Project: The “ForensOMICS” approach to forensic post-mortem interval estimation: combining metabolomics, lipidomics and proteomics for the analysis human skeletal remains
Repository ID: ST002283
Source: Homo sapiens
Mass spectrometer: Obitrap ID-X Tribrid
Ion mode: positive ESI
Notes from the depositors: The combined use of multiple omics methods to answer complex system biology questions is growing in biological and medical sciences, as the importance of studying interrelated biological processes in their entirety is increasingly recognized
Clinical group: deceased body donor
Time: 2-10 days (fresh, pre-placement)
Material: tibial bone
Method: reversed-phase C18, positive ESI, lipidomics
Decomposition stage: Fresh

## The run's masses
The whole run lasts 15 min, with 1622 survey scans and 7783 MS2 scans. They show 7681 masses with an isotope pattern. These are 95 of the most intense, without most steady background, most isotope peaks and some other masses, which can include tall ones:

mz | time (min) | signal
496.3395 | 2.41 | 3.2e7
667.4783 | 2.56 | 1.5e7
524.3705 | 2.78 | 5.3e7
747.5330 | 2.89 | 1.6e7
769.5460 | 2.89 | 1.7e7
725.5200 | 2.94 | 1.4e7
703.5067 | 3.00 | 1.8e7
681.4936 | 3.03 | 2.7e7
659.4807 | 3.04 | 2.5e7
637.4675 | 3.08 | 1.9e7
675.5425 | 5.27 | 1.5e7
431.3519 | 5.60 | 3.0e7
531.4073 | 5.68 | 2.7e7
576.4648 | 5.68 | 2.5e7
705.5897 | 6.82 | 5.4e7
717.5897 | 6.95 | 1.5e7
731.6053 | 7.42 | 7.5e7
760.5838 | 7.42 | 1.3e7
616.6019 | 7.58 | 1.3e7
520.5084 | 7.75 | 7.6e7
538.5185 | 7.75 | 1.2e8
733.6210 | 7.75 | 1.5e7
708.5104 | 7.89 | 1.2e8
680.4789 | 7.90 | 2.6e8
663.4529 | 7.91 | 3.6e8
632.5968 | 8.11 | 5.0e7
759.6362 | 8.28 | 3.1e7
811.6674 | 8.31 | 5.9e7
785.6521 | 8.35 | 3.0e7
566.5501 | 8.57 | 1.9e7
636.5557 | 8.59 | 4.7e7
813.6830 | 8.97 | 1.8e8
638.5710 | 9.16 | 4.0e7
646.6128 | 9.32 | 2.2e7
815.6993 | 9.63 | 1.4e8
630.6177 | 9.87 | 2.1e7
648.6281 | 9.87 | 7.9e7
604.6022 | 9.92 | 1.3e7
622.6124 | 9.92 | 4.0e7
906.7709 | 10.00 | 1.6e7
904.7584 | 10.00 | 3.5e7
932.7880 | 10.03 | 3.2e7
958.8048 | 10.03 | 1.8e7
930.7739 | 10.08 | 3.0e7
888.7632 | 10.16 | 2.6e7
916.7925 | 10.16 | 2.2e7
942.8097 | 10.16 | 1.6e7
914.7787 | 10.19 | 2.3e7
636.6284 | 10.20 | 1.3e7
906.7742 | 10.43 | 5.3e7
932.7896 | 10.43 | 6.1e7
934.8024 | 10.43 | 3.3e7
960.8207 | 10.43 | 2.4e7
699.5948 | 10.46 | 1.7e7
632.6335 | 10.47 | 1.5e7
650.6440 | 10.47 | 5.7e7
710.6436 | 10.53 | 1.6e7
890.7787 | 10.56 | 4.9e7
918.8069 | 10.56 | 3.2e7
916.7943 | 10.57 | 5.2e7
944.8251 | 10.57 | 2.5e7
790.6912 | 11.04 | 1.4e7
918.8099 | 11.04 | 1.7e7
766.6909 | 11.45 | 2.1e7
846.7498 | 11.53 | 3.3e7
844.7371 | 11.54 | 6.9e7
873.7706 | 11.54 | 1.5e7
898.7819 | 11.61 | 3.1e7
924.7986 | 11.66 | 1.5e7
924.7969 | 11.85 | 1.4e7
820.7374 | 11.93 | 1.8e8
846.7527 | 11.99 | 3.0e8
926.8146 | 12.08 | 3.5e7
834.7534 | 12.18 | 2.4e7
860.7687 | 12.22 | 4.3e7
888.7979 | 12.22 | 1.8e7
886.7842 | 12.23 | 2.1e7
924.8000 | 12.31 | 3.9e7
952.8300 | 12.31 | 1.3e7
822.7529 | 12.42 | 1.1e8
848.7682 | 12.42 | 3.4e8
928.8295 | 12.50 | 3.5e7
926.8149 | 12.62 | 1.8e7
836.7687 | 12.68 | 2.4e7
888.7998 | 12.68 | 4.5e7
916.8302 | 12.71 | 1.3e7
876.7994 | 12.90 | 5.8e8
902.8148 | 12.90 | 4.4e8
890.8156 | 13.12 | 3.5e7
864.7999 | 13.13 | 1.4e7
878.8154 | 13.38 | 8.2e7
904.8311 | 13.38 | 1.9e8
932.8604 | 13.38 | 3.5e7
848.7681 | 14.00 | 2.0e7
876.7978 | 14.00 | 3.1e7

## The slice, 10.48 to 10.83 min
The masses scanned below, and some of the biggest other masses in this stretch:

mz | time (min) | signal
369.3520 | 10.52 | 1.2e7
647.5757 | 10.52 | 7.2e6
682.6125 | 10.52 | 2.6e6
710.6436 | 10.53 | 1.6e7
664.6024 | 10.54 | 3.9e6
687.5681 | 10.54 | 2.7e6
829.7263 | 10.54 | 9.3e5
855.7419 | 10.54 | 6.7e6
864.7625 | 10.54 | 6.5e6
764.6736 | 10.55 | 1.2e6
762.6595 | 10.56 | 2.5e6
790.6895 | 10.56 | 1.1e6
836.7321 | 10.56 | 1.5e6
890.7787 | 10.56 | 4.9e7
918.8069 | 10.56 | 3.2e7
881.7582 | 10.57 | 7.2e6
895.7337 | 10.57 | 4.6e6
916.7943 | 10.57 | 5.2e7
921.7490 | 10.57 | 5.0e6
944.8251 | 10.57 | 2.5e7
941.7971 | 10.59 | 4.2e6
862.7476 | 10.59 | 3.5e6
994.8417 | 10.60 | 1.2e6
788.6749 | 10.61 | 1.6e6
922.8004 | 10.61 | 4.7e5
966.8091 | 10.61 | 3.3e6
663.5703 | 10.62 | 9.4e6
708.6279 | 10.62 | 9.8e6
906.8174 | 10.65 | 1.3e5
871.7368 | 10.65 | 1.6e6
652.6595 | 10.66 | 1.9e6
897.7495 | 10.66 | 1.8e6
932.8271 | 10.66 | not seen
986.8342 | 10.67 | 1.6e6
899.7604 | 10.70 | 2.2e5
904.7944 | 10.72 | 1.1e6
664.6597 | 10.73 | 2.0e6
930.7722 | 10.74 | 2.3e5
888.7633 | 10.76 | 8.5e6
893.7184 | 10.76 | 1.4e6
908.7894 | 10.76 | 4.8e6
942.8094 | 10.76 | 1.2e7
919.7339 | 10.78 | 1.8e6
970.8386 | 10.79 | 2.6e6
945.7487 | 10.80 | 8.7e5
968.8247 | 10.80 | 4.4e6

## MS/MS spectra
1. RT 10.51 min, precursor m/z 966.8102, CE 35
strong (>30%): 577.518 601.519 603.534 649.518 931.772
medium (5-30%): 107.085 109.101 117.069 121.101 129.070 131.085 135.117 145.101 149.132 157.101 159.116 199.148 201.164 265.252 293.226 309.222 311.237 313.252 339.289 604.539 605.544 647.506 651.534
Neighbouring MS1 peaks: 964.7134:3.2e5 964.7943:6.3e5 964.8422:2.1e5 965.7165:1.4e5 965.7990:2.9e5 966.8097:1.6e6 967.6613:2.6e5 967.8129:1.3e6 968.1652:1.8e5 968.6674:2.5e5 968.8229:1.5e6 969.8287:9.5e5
Ion formula probably C59H109NNaO7+. Another ion of the same compound would help confirm this. Confidence 0.89.
Fragment ions:
  605.544 C37H74NaO4+
  603.534 C39H71O4+
  601.519 C39H69O4+
  577.518 C37H69O4+
  339.289 C21H39O3+
  313.252 C22H33O+
  311.237 C22H31O+
  293.226 C22H29+
  265.252 C18H33O+
  201.164 C15H21+
  199.148 C15H19+
  159.116 C12H15+
  157.101 C12H13+
  149.132 C11H17+
  145.101 C11H13+
  135.117 C10H15+
  131.085 C10H11+
  129.070 C10H9+
  121.101 C9H13+
  117.069 C9H9+
  109.101 C8H13+
  107.085 C8H11+

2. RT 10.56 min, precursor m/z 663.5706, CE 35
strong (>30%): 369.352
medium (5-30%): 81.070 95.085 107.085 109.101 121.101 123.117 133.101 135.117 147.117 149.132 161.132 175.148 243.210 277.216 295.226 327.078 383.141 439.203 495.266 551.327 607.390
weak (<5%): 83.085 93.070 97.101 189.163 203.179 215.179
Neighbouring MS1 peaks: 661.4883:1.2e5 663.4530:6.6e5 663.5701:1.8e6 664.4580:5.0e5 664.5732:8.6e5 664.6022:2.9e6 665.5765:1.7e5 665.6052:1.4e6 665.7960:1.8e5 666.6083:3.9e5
C45H75O3+; most likely C45H74O3 as [M+H]+. No structure assigned. Confidence 0.92.
Fragment ions:
  369.352 C27H45+
  295.226 C18H31O3+
  277.216 C18H29O2+
  243.210 C18H27+
  215.179 C16H23+
  203.179 C15H23+
  189.163 C14H21+
  175.148 C13H19+
  161.132 C12H17+
  149.132 C11H17+
  147.117 C11H15+
  135.117 C10H15+
  123.117 C9H15+
  121.101 C9H13+
  109.101 C8H13+
  107.085 C8H11+
  97.101 C7H13+
  95.085 C7H11+
  93.070 C7H9+
  83.085 C6H11+
  81.070 C6H9+
Structure candidates for C45H74O3 [M+H]+, most likely first:
  CCCCCCCc1ccc(CCCCCCC(=O)OC2CCC3(C)C(=CCC4C3CCC3(C)C(C(C)CCCC(C)C)CCC43)C2)o1: 0.10
  CCCCCc1ccc(CCCCCCCCC(=O)OC2CCC3(C)C(=CCC4C3CCC3(C)C(C(C)CCCC(C)C)CCC43)C2)o1: 0.05
  CCCCCc1oc(CCCCCCC(=O)OC2CCC3(C)C(=CCC4C3CCC3(C)C(C(C)CCCC(C)C)CCC43)C2)c(C)c1C: 0.04
  none of these: 0.81

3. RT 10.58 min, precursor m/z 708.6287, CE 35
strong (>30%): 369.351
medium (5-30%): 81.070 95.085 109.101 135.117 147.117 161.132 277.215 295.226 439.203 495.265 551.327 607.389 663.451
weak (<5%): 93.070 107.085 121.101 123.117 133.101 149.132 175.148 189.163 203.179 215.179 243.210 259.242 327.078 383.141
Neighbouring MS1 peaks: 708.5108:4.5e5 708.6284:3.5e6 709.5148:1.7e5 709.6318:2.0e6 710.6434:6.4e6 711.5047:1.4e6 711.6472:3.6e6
C47H82NO3+; most likely C47H78O3 as [M+NH4]+. No structure assigned. Confidence 0.89.
Fragment ions:
  369.351 C27H45+
  295.226 C18H31O3+
  277.215 C18H29O2+
  243.210 C18H27+
  175.148 C13H19+
  161.132 C12H17+
  149.132 C11H17+
  147.117 C11H15+
  135.117 C10H15+
  121.101 C9H13+
  109.101 C8H13+
  95.085 C7H11+
  81.070 C6H9+

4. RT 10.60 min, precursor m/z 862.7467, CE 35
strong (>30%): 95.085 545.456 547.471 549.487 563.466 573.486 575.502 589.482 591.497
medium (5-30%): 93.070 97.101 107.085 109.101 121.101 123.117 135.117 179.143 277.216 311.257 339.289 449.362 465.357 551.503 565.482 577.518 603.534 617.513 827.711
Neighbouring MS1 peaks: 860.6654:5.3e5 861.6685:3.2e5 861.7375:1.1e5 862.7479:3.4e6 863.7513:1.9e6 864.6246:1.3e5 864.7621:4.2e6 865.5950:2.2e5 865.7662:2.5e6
C53H100NO7+; most likely C53H96O7 as [M+NH4]+. No structure assigned. Confidence 0.96.
Fragment ions:
  827.711 C53H95O6+ (loss of H2O + NH3)
  617.513 C39H69O5+
  603.534 C39H71O4+
  591.497 C37H67O5+
  589.482 C37H65O5+
  577.518 C37H69O4+
  575.502 C37H67O4+
  573.486 C37H65O4+
  565.482 C35H65O5+
  563.466 C35H63O5+
  551.503 C35H67O4+
  549.487 C35H65O4+
  547.471 C35H63O4+
  545.456 C35H61O4+
  465.357 C28H49O5+
  449.362 C28H49O4+
  339.289 C21H39O3+
  311.257 C19H35O3+
  277.216 C18H29O2+
  179.143 C12H19O+
  135.117 C10H15+
  123.117 C9H15+
  121.101 C9H13+
  109.101 C8H13+
  107.085 C8H11+
  97.101 C7H13+
  95.085 C7H11+
  93.070 C7H9+

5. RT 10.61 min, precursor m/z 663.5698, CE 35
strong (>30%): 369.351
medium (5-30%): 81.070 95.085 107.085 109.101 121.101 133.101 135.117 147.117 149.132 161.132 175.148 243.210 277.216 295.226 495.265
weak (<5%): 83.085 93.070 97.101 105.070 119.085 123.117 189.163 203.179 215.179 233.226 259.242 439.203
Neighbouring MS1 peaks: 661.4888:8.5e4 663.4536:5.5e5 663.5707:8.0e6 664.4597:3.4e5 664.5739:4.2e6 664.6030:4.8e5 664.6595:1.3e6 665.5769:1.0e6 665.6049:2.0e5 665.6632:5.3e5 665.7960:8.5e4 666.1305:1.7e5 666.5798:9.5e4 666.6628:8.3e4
C45H75O3+; most likely C45H74O3 as [M+H]+. No structure assigned. Confidence 0.92. Class: Steroids and steroid derivatives.
Fragment ions:
  369.351 C27H45+
  295.226 C18H31O3+
  277.216 C18H29O2+
  259.242 C19H31+
  243.210 C18H27+
  215.179 C16H23+
  203.179 C15H23+
  189.163 C14H21+
  175.148 C13H19+
  161.132 C12H17+
  149.132 C11H17+
  147.117 C11H15+
  135.117 C10H15+
  123.117 C9H15+
  121.101 C9H13+
  119.085 C9H11+
  109.101 C8H13+
  107.085 C8H11+
  105.070 C8H9+
  95.085 C7H11+
  83.085 C6H11+
  81.070 C6H9+
Structure candidates for C45H74O3 [M+H]+, most likely first:
  CCCCCCCc1ccc(CCCCCCC(=O)OC2CCC3(C)C(=CCC4C3CCC3(C)C(C(C)CCCC(C)C)CCC43)C2)o1: 0.10
  CCCCCc1ccc(CCCCCCCCC(=O)OC2CCC3(C)C(=CCC4C3CCC3(C)C(C(C)CCCC(C)C)CCC43)C2)o1: 0.05
  CCCCCc1oc(CCCCCCC(=O)OC2CCC3(C)C(=CCC4C3CCC3(C)C(C(C)CCCC(C)C)CCC43)C2)c(C)c1C: 0.04
  none of these: 0.81

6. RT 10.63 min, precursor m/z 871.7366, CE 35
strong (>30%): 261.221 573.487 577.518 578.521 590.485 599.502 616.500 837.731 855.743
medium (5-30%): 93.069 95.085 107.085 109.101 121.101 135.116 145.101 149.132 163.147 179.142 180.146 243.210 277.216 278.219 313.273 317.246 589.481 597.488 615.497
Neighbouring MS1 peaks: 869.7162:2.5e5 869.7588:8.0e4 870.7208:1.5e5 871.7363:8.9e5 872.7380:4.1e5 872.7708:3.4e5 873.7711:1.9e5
C55H99O7+; most likely C55H98O7 as [M+H]+. No structure assigned. This scan alone may not settle the call. Confidence 0.83.
Fragment ions:
  615.497 C39H67O5+
  599.502 C39H67O4+
  597.488 C39H65O4+
  589.481 C37H65O5+
  577.518 C37H69O4+
  573.487 C37H65O4+
  317.246 C21H33O2+
  313.273 C19H37O3+
  277.216 C18H29O2+
  261.221 C18H29O+
  243.210 C18H27+
  179.142 C12H19O+
  163.147 C12H19+
  149.132 C11H17+
  145.101 C11H13+
  135.116 C10H15+
  121.101 C9H13+
  109.101 C8H13+
  107.085 C8H11+
  95.085 C7H11+
  93.069 C7H9+

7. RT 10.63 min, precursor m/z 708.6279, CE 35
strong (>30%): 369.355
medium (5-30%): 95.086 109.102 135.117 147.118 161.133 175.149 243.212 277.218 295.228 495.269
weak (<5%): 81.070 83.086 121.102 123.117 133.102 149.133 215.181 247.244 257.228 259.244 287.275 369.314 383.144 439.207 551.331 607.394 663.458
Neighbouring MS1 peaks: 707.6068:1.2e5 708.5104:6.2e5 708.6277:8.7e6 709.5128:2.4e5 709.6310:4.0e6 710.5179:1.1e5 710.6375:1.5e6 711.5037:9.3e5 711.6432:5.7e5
C47H82NO3+; most likely C47H78O3 as [M+NH4]+. No structure assigned.

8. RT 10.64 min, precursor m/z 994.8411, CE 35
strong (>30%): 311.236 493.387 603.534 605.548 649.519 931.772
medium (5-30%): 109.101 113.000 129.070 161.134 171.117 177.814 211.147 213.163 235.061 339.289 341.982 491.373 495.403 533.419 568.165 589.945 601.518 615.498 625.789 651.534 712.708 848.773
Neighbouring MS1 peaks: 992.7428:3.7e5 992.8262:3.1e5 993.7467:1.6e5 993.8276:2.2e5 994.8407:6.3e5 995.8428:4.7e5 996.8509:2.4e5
Fragments with one fitting formula: 171.117 C13H15+, 129.070 C10H9+, 109.101 C8H13+. No confident formula. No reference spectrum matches.

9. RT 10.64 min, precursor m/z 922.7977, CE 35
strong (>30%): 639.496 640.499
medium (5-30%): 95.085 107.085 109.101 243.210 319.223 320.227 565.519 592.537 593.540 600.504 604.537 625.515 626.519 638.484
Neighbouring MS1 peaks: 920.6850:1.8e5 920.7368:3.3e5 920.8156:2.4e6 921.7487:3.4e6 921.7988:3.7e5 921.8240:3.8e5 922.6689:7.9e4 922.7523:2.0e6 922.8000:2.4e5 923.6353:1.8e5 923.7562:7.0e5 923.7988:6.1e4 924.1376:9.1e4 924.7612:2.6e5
Ion formula probably C56H106NO8+. The selected precursor is its M+2 isotope peak. The spectrum may be mixed.

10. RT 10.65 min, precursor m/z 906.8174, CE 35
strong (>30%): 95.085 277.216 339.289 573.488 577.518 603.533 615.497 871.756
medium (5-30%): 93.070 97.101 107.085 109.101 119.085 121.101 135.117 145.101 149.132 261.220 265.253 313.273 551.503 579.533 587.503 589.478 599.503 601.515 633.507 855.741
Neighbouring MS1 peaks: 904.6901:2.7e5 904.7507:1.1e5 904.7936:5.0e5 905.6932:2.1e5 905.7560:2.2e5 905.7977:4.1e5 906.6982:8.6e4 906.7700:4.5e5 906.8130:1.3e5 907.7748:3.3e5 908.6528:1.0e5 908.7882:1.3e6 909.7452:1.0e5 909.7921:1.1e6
Fragments with one fitting formula: 149.132 C11H17+, 145.101 C11H13+, 135.117 C10H15+, 121.101 C9H13+, 119.085 C9H11+, 109.101 C8H13+, 107.085 C8H11+, 97.101 C7H13+, 95.085 C7H11+, 93.070 C7H9+. No confident formula. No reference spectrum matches. The spectrum may be mixed.

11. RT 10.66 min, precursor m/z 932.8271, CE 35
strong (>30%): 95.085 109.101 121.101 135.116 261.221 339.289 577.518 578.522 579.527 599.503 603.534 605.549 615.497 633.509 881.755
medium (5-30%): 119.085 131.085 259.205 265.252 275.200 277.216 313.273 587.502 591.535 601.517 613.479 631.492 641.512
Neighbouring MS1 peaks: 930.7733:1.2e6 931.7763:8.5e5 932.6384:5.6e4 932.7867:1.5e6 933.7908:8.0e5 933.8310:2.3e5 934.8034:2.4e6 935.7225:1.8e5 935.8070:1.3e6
Fragments with one fitting formula: 135.116 C10H15+, 131.085 C10H11+, 121.101 C9H13+, 119.085 C9H11+, 109.101 C8H13+, 95.085 C7H11+. No confident formula. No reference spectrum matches.

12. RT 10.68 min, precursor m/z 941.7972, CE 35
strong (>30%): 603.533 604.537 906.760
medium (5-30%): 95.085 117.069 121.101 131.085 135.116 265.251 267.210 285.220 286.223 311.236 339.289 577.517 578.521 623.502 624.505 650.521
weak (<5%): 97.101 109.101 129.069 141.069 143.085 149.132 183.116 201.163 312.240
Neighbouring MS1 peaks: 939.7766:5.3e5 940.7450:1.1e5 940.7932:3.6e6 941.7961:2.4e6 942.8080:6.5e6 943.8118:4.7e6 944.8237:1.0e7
Ion formula probably C59H106NO7+. The selected precursor is its M+1 isotope peak.

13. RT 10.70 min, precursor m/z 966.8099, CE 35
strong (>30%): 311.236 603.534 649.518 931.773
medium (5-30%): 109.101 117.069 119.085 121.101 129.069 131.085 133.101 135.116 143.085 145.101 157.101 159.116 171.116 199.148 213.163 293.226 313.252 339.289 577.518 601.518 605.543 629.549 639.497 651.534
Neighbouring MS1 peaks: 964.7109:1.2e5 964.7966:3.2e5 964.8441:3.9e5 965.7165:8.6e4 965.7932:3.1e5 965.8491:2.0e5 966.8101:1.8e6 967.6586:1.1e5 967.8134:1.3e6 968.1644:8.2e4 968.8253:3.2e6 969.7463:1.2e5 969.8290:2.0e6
Ion formula probably C59H109NNaO7+. Another ion of the same compound would help confirm this. Confidence 0.90.
Fragment ions:
  629.549 C41H73O4+
  603.534 C39H71O4+
  601.518 C39H69O4+
  577.518 C37H69O4+
  339.289 C21H39O3+
  313.252 C22H33O+
  311.236 C22H31O+
  293.226 C22H29+
  213.163 C16H21+
  199.148 C15H19+
  171.116 C13H15+
  159.116 C12H15+
  157.101 C12H13+
  145.101 C11H13+
  143.085 C11H11+
  135.116 C10H15+
  131.085 C10H11+
  129.069 C10H9+
  121.101 C9H13+
  119.085 C9H11+
  117.069 C9H9+
  109.101 C8H13+

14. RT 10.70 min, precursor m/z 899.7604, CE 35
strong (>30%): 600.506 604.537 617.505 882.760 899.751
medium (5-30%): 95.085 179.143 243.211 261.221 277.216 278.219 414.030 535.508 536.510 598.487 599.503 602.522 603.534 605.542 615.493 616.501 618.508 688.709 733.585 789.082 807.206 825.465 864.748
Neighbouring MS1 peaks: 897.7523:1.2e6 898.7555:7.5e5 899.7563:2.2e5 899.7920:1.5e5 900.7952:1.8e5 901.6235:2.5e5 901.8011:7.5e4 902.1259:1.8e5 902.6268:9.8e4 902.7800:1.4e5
Fragments with one fitting formula: 95.085 C7H11+. No confident formula. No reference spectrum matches.

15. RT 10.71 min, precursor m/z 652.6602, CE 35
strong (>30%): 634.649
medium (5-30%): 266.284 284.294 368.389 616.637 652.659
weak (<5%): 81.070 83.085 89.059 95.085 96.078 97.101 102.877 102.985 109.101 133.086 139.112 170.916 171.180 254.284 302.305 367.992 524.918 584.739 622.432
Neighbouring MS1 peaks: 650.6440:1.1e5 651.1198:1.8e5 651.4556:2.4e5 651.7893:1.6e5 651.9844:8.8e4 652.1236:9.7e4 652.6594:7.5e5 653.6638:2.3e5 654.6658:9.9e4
[M+H]+ of Cer 42:0;O2, C42H85NO3; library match, given at the level the spectrum supports.
Fragment ions:
  652.659 C42H86NO3+ precursor
  634.649 C42H84NO2+ (loss of H2O)
  616.637 C42H82NO+ (loss of 2 H2O)
  368.389 C24H50NO+
  302.305 C18H40NO2+
  284.294 C18H38NO+
  266.284 C18H36N+
  254.284 C17H36N+
  109.101 C8H13+
  97.101 C7H13+
  95.085 C7H11+

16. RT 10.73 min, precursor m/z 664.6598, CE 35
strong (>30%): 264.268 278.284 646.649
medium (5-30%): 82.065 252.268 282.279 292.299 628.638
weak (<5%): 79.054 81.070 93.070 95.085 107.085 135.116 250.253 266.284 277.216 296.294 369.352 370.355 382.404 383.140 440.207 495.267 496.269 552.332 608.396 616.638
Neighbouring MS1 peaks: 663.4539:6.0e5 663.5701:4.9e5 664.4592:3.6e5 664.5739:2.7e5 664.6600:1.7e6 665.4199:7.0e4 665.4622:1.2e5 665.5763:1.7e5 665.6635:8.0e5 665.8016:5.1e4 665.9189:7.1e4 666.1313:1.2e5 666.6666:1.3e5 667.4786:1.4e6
Level 3: Cer 43:1;O2 | C43H85NO3 | [M+H]+.
Fragment ions:
  646.649 C43H84NO2+ (loss of H2O)
  628.638 C43H82NO+ (loss of 2 H2O)
  296.294 C19H38NO+
  292.299 C20H38N+
  282.279 C18H36NO+
  278.284 C19H36N+
  264.268 C18H34N+
  252.268 C17H34N+
  82.065 C5H8N+

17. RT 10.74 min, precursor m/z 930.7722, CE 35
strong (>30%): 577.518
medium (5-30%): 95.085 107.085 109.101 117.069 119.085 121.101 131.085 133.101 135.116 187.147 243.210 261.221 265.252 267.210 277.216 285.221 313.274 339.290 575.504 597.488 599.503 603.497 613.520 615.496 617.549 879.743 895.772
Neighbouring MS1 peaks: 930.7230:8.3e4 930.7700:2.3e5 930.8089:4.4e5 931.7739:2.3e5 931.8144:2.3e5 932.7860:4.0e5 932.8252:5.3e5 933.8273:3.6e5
The ion is C55H105NNaO8+. Another ion of the same compound would help confirm this. Confidence 0.93.
Fragment ions:
  617.549 C40H73O4+
  615.496 C37H68NaO5+
  603.497 C38H67O5+
  577.518 C37H69O4+
  339.290 C21H39O3+
  313.274 C19H37O3+
  285.221 C20H29O+
  277.216 C18H29O2+
  267.210 C20H27+
  265.252 C18H33O+
  261.221 C18H29O+
  243.210 C18H27+
  187.147 C14H19+
  135.116 C10H15+
  131.085 C10H11+
  121.101 C9H13+
  119.085 C9H11+
  117.069 C9H9+
  109.101 C8H13+
  107.085 C8H11+
  95.085 C7H11+

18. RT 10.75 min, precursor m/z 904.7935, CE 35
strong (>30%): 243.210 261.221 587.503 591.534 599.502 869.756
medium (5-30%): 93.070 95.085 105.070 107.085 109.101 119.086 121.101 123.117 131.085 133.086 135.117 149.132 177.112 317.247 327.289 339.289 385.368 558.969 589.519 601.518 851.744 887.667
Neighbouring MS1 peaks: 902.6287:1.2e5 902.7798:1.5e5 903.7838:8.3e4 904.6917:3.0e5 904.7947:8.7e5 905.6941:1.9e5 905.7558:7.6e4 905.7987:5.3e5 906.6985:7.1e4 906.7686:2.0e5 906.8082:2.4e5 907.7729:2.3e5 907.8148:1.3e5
Ion formula probably C56H106NO7+.
Fragment ions:
  869.756 C56H101O6+ (loss of H2O + NH3)
  851.744 C56H99O5+ (loss of 2 H2O + NH3)
  601.518 C39H69O4+
  591.534 C38H71O4+
  589.519 C38H69O4+
  587.503 C38H67O4+
  385.368 C24H49O3+
  339.289 C21H39O3+
  327.289 C20H39O3+
  317.247 C21H33O2+
  261.221 C18H29O+
  243.210 C18H27+
  149.132 C11H17+
  135.117 C10H15+
  131.085 C10H11+
  123.117 C9H15+
  121.101 C9H13+
  119.086 C9H11+
  109.101 C8H13+
  107.085 C8H11+
  105.070 C8H9+
  95.085 C7H11+
  93.070 C7H9+

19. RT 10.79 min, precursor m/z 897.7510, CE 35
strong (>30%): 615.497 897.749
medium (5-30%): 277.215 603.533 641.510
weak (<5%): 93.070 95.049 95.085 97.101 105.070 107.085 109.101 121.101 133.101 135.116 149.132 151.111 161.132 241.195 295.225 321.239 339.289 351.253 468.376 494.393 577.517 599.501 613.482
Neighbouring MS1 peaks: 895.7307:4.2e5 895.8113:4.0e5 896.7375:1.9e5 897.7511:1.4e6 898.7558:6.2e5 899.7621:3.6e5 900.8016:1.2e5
Ion formula probably C55H102NaO7+.
Fragment ions:
  897.749 C55H102NaO7+ precursor
  641.510 C39H70NaO5+
  615.497 C39H67O5+
  603.533 C39H71O4+
  577.517 C37H69O4+
  321.239 C18H34NaO3+
  277.215 C18H29O2+
  241.195 C18H25+
  151.111 C10H15O+
  135.116 C10H15+
  109.101 C8H13+
  95.085 C7H11+

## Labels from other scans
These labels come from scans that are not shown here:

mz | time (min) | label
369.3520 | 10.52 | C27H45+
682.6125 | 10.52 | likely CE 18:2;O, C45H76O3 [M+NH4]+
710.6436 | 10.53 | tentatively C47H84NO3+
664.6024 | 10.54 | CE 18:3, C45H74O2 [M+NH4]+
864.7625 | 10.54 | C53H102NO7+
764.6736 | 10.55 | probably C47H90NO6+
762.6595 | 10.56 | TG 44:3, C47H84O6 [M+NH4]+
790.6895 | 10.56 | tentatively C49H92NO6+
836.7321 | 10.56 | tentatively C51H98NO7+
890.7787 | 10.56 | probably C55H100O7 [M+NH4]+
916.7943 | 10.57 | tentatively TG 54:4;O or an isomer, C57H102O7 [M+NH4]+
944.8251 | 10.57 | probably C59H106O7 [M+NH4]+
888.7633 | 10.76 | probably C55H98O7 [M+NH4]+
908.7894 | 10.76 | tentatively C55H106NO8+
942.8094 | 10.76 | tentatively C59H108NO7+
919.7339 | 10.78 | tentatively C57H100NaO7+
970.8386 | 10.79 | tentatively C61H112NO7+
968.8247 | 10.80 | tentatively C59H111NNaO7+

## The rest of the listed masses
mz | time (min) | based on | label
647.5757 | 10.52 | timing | probably [M+H]+ of the molecule that gives 664.6024 (CE 18:3)
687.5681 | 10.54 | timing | probably [M+Na]+ of the molecule that gives 682.6125 (likely CE 18:2;O)
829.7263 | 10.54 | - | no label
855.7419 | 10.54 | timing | probably [M+H-H2O]+ of the molecule that gives 890.7787 (C55H100O7)
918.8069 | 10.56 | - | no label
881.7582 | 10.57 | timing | probably [M+H-H2O]+ of the molecule that gives 916.7943 (tentatively TG 54:4;O or an isomer)
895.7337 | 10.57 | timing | probably [M+Na]+ of the molecule that gives 890.7787 (C55H100O7)
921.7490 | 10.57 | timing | probably [M+Na]+ of the molecule that gives 916.7943 (tentatively TG 54:4;O or an isomer)
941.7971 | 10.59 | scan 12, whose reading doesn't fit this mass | no label
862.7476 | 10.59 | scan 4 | probably C53H96O7 [M+NH4]+
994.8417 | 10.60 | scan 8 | no label
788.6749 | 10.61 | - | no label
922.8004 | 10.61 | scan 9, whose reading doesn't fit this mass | no label
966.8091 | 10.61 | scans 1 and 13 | tentatively C59H109NNaO7+
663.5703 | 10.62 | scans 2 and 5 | probably C45H74O3 [M+H]+
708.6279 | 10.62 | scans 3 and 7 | probably C47H78O3 [M+NH4]+
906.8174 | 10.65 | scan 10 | no label
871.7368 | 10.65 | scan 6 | probably C55H98O7 [M+H]+
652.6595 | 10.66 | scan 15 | putatively Cer 42:0;O2, C42H85NO3 [M+H]+
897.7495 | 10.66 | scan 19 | tentatively C55H102NaO7+
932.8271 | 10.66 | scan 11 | no label
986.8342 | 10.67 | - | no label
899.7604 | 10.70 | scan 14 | no label
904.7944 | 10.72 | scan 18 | tentatively C56H106NO7+
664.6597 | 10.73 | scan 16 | Cer 43:1;O2, C43H85NO3 [M+H]+
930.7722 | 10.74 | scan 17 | probably C55H105NNaO8+
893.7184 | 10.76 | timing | probably [M+Na]+ of the molecule that gives 888.7633 (C55H98O7)
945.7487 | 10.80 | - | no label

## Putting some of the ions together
- At 10.52 min, 2 masses probably come from one molecule, likely CE 18:2;O (C45H76O3): 682.6125 [M+NH4]+ and 687.5681 [M+Na]+.
- At 10.54 min, 2 masses probably come from one molecule, CE 18:3 (C45H74O2): 664.6024 [M+NH4]+ and 647.5757 [M+H]+.
- At 10.56 min, 3 masses probably come from one molecule, C55H100O7: 890.7787 [M+NH4]+, 895.7337 [M+Na]+ and 855.7419 [M+H-H2O]+.
- At 10.57 min, 3 masses probably come from one molecule, tentatively TG 54:4;O or an isomer (C57H102O7): 916.7943 [M+NH4]+, 921.7490 [M+Na]+ and 881.7582 [M+H-H2O]+.
- At 10.76 min, 2 masses probably come from one molecule, C55H98O7: 888.7633 [M+NH4]+ and 893.7184 [M+Na]+.